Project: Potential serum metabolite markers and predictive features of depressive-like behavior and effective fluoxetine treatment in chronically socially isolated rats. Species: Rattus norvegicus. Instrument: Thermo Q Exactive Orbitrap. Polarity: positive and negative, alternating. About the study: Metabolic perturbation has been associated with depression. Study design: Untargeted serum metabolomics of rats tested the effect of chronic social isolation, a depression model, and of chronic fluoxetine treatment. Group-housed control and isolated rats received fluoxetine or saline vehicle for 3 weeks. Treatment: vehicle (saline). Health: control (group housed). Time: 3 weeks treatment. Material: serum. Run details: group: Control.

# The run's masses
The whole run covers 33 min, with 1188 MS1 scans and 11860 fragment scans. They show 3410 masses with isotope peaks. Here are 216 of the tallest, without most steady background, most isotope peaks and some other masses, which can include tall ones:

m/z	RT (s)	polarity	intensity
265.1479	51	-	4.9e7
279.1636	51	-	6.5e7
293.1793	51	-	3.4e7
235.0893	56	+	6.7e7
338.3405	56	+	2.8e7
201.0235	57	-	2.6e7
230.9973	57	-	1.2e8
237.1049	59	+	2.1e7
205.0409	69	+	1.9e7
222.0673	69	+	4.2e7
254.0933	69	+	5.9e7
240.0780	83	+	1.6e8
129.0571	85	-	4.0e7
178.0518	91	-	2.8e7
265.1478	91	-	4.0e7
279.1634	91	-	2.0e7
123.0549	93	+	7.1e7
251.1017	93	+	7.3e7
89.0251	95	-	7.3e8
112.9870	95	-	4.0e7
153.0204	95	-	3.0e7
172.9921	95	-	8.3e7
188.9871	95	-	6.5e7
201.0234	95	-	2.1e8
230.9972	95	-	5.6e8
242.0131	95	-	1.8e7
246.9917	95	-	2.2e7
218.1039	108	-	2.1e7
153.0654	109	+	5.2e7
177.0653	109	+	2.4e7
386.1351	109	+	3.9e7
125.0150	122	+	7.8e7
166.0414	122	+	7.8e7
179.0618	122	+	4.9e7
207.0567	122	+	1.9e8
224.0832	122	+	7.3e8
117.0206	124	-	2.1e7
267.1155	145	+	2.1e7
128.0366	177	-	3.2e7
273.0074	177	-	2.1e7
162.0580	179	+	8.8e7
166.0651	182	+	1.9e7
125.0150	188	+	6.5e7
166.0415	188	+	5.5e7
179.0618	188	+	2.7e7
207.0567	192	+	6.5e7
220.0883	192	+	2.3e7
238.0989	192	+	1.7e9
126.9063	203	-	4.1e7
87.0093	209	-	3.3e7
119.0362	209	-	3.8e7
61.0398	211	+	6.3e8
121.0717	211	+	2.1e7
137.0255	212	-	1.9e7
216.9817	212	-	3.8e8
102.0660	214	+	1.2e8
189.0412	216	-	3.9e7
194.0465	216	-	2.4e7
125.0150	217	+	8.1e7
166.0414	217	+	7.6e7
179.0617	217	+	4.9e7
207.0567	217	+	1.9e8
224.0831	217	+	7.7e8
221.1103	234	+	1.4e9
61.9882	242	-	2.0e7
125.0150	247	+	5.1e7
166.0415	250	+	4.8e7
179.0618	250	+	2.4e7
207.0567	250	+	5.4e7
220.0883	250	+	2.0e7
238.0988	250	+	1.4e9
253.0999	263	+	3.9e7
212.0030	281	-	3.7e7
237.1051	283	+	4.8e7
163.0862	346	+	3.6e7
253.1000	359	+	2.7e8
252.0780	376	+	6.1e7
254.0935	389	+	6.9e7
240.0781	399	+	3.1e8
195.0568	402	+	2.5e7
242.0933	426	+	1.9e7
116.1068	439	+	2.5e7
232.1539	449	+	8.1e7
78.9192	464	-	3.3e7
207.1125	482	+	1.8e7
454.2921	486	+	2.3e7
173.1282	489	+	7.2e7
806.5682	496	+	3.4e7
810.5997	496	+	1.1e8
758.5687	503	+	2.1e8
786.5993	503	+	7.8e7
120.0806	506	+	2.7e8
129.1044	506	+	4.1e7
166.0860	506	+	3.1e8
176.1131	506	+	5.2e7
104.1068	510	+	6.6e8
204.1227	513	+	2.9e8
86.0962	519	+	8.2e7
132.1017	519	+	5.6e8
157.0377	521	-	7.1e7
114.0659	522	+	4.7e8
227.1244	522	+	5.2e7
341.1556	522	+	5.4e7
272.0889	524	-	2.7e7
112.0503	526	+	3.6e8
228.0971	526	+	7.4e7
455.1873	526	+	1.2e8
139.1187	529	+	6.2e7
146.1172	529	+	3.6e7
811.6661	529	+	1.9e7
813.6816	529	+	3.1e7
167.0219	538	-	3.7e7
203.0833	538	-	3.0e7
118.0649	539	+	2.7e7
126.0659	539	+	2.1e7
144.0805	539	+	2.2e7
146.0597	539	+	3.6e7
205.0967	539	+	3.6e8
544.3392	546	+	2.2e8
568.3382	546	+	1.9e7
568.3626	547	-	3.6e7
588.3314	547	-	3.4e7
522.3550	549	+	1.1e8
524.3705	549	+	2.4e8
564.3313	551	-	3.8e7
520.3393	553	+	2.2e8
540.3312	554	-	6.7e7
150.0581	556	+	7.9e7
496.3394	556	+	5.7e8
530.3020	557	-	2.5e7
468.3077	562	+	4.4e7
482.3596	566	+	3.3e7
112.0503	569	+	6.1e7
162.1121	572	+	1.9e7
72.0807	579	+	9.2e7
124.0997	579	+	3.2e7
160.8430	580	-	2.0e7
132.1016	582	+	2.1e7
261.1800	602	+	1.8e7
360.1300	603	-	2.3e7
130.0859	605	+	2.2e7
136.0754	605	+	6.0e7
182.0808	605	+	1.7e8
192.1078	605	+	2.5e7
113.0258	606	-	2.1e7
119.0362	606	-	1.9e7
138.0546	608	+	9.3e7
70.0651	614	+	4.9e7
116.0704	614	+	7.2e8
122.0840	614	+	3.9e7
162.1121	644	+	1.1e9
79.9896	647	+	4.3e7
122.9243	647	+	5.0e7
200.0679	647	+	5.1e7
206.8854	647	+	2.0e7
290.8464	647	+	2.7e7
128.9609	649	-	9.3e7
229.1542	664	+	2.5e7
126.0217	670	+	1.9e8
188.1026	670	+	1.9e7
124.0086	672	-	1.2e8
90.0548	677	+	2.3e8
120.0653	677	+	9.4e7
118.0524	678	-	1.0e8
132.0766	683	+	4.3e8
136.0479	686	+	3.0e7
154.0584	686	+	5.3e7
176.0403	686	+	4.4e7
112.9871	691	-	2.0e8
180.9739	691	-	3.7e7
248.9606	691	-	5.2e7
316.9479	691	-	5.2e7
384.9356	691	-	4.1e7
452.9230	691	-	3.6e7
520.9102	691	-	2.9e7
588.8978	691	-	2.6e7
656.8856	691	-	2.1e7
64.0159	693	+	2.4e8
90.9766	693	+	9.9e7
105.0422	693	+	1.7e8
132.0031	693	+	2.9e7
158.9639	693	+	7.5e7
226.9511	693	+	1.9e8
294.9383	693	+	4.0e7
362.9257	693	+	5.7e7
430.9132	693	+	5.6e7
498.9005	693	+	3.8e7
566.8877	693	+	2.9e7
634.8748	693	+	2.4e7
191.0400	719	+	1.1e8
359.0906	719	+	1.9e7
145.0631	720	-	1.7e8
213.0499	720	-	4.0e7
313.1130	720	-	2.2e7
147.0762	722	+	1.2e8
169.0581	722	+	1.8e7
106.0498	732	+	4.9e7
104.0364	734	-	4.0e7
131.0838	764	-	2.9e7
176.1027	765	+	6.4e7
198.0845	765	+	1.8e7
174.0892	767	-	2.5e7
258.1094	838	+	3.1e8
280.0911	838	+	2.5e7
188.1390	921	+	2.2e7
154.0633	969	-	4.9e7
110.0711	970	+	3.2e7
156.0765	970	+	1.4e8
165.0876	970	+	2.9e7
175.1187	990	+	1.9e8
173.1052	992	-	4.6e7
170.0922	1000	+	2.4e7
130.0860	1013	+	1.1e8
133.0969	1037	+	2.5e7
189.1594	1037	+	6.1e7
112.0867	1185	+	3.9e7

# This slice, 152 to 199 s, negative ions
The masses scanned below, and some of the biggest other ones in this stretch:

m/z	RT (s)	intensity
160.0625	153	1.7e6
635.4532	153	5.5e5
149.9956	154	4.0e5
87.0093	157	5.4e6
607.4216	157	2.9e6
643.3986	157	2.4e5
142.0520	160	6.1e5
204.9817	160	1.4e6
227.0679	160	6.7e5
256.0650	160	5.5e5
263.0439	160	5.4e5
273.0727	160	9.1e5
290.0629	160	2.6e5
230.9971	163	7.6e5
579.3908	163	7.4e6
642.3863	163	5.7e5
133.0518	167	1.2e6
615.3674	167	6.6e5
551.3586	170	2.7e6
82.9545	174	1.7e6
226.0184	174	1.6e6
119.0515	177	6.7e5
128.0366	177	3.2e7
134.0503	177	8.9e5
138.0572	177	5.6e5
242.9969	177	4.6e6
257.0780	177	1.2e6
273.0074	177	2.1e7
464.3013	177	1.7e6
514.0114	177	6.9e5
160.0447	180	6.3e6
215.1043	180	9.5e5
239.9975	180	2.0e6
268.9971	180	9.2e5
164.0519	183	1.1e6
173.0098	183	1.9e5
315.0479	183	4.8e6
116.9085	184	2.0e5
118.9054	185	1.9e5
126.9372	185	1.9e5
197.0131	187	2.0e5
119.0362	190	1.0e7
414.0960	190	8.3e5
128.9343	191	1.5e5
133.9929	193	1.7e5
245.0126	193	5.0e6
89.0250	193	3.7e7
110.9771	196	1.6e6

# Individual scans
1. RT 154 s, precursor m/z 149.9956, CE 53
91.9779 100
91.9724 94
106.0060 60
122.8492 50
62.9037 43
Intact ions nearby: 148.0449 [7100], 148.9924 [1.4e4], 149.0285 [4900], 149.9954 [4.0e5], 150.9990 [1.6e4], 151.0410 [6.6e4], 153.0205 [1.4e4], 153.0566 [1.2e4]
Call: Reads as inorganic or metal-containing ion.

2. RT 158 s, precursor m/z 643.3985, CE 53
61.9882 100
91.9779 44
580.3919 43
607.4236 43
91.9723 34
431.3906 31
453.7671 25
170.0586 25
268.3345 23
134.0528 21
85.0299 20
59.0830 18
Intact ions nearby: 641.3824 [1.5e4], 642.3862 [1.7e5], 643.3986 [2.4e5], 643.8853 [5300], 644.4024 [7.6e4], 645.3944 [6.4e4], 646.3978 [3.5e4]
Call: Ion formula probably C35H60ClO8-. Another ion of the same compound would help confirm this. Some main peaks are unassigned, so the spectrum may be mixed.

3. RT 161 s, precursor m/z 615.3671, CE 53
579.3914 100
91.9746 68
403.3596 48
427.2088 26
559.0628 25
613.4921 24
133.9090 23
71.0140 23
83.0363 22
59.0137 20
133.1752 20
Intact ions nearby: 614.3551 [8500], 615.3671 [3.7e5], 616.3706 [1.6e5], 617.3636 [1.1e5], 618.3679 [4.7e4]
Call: Ion C33H56ClO8-, likely [M+Cl]- of C33H56O8; structure open. Another ion of the same compound would help confirm this.
Assigned peaks:
- 579.3914 C33H55O8- (loss of HCl)
- 403.3596 C27H47O2-
- 71.0140 C3H3O2-
- 59.0137 C2H3O2-

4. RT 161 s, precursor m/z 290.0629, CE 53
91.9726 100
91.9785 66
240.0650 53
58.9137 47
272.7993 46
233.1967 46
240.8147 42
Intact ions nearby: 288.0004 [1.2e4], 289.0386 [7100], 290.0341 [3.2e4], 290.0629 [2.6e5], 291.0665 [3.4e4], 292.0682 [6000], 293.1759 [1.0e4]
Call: Reads as inorganic or metal-containing ion.

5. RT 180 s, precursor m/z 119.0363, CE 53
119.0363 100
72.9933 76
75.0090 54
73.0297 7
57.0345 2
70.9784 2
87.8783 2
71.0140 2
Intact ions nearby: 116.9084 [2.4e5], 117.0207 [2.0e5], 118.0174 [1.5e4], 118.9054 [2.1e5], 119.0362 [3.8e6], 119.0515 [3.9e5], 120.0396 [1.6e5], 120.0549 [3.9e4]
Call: Not annotated.

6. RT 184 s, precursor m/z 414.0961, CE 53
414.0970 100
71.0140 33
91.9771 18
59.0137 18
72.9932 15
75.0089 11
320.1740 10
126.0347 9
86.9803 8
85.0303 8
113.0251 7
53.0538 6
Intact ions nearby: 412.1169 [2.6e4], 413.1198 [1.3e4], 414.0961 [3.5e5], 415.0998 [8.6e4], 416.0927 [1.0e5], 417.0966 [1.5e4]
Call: No confident match or formula.

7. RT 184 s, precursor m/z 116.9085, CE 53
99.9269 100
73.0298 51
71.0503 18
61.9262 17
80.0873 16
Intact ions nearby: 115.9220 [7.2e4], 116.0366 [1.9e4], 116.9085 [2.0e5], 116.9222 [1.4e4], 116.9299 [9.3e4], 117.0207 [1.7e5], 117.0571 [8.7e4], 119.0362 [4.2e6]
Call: Not annotated. The spectrum may be mixed.

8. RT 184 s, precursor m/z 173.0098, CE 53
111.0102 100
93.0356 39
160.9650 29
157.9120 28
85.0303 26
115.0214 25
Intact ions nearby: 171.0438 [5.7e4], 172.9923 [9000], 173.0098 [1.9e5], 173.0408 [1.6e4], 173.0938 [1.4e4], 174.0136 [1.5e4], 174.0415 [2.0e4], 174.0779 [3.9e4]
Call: Ion C6H5O6-, likely [M-H]- of C6H6O6; structure open.

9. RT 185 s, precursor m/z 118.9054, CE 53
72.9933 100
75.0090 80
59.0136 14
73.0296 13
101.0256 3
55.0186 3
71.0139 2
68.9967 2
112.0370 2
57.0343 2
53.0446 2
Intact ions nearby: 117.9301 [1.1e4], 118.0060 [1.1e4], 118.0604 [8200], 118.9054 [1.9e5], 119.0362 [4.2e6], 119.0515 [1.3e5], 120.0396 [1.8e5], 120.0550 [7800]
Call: Unknown. The spectrum may be mixed.

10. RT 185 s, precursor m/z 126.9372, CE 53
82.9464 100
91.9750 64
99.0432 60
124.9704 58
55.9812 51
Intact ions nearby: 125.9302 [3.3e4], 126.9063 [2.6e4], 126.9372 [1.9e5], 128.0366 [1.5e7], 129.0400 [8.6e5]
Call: Reads as inorganic or metal-containing ion.

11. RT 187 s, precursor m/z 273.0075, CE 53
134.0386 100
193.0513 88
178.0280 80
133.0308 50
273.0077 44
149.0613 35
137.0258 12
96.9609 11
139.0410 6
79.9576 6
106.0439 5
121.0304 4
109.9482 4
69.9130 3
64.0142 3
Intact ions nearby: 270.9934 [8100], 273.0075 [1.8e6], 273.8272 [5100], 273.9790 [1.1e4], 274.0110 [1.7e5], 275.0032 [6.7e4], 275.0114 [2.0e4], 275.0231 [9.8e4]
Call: Tentatively ferulic acid 4-sulfate, COc1cc(C=CC(=O)O)ccc1OS(=O)(=O)O (C10H10O7S, [M-H]-).
Assigned peaks:
- 273.0077 C10H9O7S- precursor
- 193.0513 C10H9O4- (loss of SO3)
- 178.0280 C9H6O4-•
- 149.0613 C9H9O2-
- 139.0410 C7H7O3-
- 137.0258 C7H5O3-
- 134.0386 C8H6O2-•
- 133.0308 C8H5O2-
- 121.0304 C7H5O2-
- 96.9609 HO4S-
Chance of each structure for C10H10O7S [M-H]-:
- ferulic acid 4-sulfate, COc1cc(C=CC(=O)O)ccc1OS(=O)(=O)O, p=56%
- Isoferulic acid 3-sulfate, COc1ccc(C=CC(=O)O)cc1OS(=O)(=O)O, p=9%
- other, p=35%

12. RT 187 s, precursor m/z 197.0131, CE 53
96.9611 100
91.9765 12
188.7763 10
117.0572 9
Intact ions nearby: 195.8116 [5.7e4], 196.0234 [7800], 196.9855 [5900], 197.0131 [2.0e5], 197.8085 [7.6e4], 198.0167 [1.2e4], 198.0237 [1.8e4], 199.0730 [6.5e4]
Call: Ion C5H9O6S-, likely [M-H]- of C5H10O6S; structure open.
Assigned peaks:
- 96.9611 HO4S-

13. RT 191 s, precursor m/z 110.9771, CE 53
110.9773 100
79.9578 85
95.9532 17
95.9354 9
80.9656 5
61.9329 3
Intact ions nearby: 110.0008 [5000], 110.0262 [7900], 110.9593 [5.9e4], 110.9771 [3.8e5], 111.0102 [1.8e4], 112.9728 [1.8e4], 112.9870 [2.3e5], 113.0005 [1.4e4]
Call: Reads as inorganic or metal-containing ion.

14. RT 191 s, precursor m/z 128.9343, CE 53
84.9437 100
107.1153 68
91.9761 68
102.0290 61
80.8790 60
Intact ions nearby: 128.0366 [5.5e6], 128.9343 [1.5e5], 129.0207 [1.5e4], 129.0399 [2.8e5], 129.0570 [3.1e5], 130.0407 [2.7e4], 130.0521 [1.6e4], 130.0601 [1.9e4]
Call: Reads as inorganic or metal-containing ion. The spectrum may be mixed.

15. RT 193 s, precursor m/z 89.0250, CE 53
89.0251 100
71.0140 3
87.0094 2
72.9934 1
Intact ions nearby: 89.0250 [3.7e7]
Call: Ion C3H5O3-, likely [M-H]- of C3H6O3; structure open.
Assigned peaks:
- 89.0251 C3H5O3- precursor
- 72.9934 C2HO3- (loss of CH4)
- 71.0140 C3H3O2- (loss of H2O)
Chance of each structure for C3H6O3 [M-H]-:
- Lactic acid, CC(O)C(=O)O, p=12%
- 1,1-dihydroxypropan-2-one, CC(=O)C(O)O, p=8%
- Dihydroxyacetone, O=C(CO)CO, p=6%
- prop-2-ene-1,1,2-triol, C=C(O)C(O)O, p=5%
- 3,3-dihydroxypropanal, O=CCC(O)O, p=4%
- other, p=65%

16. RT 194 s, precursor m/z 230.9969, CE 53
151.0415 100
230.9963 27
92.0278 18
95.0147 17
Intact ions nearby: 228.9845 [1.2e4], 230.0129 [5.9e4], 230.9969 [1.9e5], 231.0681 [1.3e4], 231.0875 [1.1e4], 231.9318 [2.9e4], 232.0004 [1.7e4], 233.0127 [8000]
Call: Ion formula probably C8H7O6S-. A better scan would help confirm this.

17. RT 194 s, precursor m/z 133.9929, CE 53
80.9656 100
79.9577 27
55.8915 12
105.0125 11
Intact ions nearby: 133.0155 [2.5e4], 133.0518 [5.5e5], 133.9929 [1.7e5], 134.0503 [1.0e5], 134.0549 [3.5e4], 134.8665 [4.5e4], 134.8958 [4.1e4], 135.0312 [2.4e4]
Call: Reads as inorganic or metal-containing ion.

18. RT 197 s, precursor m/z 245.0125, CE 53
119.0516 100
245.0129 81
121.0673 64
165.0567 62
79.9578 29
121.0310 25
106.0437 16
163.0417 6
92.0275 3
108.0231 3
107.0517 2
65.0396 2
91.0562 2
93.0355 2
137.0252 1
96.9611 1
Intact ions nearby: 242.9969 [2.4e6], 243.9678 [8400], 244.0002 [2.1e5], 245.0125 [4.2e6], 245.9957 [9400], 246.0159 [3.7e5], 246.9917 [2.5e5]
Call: Ion formula probably C9H9O6S-. A better scan would help confirm this.

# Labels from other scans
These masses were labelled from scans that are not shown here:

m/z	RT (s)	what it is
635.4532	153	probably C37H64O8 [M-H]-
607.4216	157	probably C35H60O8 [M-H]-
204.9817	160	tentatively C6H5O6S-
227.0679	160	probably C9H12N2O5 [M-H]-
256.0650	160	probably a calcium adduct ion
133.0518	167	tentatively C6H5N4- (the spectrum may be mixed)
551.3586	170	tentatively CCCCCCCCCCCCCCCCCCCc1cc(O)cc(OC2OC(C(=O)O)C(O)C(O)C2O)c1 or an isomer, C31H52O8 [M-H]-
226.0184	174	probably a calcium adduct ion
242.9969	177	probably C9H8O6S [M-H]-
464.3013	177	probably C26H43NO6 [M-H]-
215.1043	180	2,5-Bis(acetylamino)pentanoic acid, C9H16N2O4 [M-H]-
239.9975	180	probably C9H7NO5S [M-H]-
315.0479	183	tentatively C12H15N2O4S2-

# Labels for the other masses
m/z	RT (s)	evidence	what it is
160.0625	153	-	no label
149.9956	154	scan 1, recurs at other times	probably an inorganic or metal-containing ion (perhaps background, or a peak's tail)
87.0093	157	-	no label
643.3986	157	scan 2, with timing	probably [M+Cl]- of the molecule that gives 607.4216 (C35H60O8)
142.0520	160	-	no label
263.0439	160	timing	probably [M+Cl]- of the molecule that gives 227.0679 (C9H12N2O5)
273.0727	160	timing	probably [M+HCOO]- of the molecule that gives 227.0679 (C9H12N2O5)
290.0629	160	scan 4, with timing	probably [M+NO3]- of the molecule that gives 227.0679 (C9H12N2O5)
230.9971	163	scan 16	tentatively C8H7O6S-
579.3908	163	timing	probably [M-H]- of the molecule that gives 615.3674 (C33H56O8)
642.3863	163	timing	probably [M+NO3]- of the molecule that gives 615.3674 (C33H56O8)
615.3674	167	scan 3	probably C33H56O8 [M+Cl]-
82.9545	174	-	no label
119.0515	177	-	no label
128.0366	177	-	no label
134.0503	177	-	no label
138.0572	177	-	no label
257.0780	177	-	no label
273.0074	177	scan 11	tentatively ferulic acid 4-sulfate, C10H10O7S [M-H]-
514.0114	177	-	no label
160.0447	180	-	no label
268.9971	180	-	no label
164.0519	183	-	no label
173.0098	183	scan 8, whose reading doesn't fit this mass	no label
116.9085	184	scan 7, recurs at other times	no label (perhaps background, or a peak's tail)
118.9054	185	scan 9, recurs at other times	no label (perhaps background, or a peak's tail)
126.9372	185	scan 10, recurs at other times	probably an inorganic or metal-containing ion (perhaps background, or a peak's tail)
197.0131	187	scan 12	probably C5H10O6S [M-H]-
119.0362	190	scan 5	no label
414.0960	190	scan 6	no label
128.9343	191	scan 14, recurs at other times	probably an inorganic or metal-containing ion (perhaps background, or a peak's tail)
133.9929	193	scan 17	probably an inorganic or metal-containing ion
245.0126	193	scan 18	tentatively C9H9O6S-
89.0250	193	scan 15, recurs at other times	probably C3H6O3 [M-H]- (perhaps background, or a peak's tail)
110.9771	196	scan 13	probably an inorganic or metal-containing ion

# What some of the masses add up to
- At 157 s, 2 masses probably come from one molecule, C35H60O8: 607.4216 [M-H]- and 643.3986 [M+Cl]-.
- At 160 s, 4 masses probably come from one molecule, C9H12N2O5: 227.0679 [M-H]-, 273.0727 [M+HCOO]-, 263.0439 [M+Cl]- and 290.0629 [M+NO3]-.
- At 167 s, 3 masses probably come from one molecule, C33H56O8: 615.3674 [M+Cl]-, 579.3908 [M-H]- and 642.3863 [M+NO3]-.